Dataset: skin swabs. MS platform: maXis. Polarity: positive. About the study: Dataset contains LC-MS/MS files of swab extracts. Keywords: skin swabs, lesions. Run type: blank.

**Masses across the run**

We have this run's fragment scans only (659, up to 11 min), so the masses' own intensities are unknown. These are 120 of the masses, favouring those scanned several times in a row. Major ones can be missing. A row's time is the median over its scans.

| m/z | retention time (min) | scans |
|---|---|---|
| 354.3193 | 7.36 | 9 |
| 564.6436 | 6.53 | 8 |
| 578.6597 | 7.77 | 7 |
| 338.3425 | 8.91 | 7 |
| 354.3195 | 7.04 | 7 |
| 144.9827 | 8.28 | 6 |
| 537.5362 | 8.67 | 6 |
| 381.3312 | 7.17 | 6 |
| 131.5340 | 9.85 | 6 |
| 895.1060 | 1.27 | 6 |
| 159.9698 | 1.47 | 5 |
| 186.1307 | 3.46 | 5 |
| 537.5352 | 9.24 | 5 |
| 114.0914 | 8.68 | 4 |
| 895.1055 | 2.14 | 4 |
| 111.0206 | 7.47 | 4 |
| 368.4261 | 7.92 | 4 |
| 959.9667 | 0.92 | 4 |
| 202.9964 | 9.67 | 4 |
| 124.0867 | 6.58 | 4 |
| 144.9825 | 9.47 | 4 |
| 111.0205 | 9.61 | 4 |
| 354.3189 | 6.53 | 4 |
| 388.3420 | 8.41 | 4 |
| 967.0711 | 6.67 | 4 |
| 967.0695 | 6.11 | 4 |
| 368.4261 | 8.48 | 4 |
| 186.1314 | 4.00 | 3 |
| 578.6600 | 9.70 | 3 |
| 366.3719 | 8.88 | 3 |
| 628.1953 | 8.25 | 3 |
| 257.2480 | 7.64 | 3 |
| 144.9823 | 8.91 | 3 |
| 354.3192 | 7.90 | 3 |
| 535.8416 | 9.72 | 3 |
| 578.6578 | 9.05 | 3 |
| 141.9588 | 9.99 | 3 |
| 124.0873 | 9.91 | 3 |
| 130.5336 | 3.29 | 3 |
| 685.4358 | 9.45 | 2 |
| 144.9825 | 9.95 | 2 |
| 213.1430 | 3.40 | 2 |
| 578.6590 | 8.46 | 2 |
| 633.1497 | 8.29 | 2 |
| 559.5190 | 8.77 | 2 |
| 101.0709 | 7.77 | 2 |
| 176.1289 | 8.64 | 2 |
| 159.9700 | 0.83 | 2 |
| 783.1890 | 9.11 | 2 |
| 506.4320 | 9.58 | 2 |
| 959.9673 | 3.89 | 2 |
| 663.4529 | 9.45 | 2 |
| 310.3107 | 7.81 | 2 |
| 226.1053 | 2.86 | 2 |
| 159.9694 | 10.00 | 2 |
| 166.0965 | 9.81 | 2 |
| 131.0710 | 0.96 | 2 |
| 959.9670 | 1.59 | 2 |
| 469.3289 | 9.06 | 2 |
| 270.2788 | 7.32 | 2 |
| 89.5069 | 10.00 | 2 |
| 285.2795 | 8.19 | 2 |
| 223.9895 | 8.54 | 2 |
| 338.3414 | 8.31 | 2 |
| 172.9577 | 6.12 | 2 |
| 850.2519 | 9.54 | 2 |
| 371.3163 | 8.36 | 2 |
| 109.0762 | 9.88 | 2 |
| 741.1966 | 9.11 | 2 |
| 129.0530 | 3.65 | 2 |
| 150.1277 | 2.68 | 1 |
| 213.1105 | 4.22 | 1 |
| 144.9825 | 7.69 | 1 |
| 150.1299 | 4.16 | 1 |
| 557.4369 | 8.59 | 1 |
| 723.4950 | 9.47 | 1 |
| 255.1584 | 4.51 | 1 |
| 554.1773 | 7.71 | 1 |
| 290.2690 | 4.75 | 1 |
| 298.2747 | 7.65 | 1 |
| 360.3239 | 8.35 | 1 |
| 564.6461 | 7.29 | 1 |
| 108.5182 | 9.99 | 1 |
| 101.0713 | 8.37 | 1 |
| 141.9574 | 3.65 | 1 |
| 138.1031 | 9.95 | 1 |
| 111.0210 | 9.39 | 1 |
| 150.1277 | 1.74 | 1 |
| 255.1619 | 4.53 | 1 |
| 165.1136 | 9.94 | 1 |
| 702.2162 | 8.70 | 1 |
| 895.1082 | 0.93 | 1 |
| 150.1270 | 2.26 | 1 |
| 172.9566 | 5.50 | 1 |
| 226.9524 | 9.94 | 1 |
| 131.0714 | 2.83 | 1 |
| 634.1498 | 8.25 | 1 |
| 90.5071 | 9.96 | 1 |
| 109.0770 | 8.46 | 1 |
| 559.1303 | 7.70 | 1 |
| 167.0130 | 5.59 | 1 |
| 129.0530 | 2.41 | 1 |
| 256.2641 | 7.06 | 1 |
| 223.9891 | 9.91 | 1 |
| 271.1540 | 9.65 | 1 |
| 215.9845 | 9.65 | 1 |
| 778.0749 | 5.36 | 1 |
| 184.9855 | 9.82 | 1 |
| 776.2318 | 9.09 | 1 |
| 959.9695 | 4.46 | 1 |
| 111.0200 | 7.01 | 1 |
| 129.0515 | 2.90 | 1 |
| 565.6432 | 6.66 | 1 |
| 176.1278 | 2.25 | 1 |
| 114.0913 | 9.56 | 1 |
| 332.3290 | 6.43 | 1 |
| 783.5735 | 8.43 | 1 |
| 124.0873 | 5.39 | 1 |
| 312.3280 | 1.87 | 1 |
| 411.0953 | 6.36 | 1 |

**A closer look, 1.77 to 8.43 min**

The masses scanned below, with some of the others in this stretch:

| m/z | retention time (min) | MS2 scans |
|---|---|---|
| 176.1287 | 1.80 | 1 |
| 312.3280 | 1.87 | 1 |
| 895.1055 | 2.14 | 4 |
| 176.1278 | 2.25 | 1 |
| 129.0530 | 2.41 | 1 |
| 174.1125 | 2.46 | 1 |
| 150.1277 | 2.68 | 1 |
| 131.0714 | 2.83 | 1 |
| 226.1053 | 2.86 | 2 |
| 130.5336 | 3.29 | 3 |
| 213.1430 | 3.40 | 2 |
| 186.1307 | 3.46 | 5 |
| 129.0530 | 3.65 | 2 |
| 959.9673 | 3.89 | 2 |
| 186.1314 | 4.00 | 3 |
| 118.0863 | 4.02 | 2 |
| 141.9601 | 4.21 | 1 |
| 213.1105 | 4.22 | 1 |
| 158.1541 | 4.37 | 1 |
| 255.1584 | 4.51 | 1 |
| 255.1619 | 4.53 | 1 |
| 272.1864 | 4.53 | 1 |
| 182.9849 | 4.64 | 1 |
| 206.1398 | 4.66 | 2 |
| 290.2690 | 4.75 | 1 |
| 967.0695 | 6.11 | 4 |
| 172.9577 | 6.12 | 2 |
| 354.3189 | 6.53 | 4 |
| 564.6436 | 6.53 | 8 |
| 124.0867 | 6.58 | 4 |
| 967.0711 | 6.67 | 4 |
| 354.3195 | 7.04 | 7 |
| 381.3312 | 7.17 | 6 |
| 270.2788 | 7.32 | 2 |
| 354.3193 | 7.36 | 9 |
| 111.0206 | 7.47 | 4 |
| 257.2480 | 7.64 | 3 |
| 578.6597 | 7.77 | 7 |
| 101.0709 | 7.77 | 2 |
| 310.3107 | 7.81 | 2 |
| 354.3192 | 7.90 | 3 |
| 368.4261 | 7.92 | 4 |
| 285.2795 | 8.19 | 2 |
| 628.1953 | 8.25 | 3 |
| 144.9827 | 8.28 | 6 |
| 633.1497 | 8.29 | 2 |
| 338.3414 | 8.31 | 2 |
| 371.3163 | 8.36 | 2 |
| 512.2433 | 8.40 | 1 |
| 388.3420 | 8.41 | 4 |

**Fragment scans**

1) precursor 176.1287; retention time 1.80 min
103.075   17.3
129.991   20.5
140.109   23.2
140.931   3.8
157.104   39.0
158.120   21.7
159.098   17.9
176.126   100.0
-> Ion formula probably C8H18NO3+.

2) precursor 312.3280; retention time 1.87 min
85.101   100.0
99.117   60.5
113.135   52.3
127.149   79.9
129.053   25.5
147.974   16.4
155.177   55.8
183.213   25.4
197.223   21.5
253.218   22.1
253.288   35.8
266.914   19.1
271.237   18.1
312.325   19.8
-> Formula candidates: C20H42NO+ 0.21.

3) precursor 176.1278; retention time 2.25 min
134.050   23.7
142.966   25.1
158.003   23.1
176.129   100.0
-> Ion formula probably C8H18NO3+.

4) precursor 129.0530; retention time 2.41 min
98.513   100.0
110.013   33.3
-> Ion formula probably C6H9O3+. May be an in-source fragment. Some main peaks are unassigned, so the spectrum may be mixed.

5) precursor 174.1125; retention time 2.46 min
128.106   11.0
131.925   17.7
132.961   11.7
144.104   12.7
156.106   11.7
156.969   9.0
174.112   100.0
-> Likely formula C8H15NO3 ([M+H]+, ion C8H16NO3+).

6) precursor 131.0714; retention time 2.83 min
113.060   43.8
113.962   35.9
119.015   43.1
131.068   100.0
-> Ion formula probably C6H11O3+.

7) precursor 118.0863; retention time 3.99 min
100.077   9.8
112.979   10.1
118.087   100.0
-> Composition C5H12NO2+; not identified further.

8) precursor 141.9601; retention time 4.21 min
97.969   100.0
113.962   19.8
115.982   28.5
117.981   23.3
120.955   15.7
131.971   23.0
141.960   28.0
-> Likely inorganic or metal-containing ion.

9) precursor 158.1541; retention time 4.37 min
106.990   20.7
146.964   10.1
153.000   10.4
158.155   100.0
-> Ion formula probably C9H20NO+.

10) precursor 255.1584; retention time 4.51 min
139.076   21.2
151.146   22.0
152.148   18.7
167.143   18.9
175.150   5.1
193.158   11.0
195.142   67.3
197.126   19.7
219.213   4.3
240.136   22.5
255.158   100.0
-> Ion formula probably C14H23O4+. A better scan would help confirm this.

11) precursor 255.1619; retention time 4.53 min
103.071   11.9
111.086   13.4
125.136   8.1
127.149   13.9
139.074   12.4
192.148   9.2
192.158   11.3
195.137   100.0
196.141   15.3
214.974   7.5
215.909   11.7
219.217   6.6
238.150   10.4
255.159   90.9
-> Ion formula probably C14H23O4+. A better scan would help confirm this.
Annotated peaks:
- 127.149 C9H19+
- 139.074 C8H11O2+
- 195.137 C12H19O2+ (loss of C2H4O2)
- 255.159 precursor

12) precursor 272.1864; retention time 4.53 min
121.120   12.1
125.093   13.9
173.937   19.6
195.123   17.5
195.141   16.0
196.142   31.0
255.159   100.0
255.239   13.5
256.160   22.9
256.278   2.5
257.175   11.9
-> Ion formula probably C14H26NO4+. This ion alone may not settle the call.

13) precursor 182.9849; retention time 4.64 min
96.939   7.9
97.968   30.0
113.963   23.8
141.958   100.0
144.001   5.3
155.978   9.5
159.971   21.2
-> Likely inorganic or metal-containing ion.

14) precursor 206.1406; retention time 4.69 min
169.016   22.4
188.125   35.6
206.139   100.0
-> Composition C9H20NO4+; not identified further. A better scan would help confirm this.

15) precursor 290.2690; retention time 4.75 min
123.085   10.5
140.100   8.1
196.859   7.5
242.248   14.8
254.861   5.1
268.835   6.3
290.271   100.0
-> Ion formula probably C16H36NO3+.

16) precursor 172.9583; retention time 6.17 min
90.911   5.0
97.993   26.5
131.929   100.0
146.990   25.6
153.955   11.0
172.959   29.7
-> Likely inorganic or metal-containing ion. A better scan would help confirm this.

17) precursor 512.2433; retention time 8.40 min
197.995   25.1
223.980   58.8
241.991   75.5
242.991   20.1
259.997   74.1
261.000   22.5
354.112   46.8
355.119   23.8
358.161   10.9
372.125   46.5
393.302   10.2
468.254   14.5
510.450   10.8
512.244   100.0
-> Losses from the precursor: CO2 to 468.254.

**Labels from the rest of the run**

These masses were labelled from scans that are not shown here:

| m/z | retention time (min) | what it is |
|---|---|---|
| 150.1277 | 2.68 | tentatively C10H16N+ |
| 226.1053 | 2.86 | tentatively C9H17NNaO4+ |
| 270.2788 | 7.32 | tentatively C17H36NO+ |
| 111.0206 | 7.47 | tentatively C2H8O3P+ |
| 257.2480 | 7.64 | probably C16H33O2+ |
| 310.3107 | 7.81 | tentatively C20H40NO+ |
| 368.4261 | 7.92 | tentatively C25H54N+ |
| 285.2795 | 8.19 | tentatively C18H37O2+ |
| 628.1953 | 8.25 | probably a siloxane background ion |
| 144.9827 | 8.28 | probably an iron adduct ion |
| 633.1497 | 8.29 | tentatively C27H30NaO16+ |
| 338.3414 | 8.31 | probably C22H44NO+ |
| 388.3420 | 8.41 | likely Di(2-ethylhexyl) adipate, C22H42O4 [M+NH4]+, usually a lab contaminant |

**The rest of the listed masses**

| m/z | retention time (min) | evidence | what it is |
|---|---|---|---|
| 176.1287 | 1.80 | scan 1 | tentatively C8H18NO3+ |
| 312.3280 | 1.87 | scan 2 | unknown |
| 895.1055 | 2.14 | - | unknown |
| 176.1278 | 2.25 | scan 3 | tentatively C8H18NO3+ |
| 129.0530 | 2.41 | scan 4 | tentatively C6H9O3+ (the spectrum may be mixed) |
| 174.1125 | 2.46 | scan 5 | probably C8H15NO3 [M+H]+ |
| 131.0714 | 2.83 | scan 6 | tentatively C6H11O3+ |
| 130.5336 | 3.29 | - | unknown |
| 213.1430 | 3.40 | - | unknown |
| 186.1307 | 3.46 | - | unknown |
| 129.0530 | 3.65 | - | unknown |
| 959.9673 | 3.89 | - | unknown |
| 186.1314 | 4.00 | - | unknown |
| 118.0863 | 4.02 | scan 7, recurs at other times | probably C5H12NO2+ (perhaps background, or a peak's tail) |
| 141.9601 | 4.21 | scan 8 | probably an inorganic or metal-containing ion |
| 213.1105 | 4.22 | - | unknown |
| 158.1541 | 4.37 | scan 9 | tentatively C9H20NO+ |
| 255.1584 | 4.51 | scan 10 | tentatively C14H23O4+ |
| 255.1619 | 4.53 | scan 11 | tentatively C14H23O4+ |
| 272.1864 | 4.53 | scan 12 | tentatively C14H26NO4+ |
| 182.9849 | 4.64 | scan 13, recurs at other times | probably an inorganic or metal-containing ion (perhaps background, or a peak's tail) |
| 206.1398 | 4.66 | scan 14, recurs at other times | probably C9H20NO4+ (perhaps background, or a peak's tail) |
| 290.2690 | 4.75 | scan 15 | tentatively C16H36NO3+ |
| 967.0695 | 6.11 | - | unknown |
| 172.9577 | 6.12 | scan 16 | probably an inorganic or metal-containing ion |
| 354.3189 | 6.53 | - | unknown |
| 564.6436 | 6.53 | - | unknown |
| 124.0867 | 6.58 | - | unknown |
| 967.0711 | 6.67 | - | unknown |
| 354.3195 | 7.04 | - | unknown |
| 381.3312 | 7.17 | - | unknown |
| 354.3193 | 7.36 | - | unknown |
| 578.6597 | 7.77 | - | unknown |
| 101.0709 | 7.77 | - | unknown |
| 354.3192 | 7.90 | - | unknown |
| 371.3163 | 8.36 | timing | probably [M+H]+ of the molecule that gives 388.3420 (likely Di(2-ethylhexyl) adipate), usually a lab contaminant |
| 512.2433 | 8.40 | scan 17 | unknown |

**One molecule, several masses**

- At 8.41 min, 2 masses probably come from one molecule, likely Di(2-ethylhexyl) adipate (C22H42O4), usually a lab contaminant: 388.3420 [M+NH4]+ and 371.3163 [M+H]+.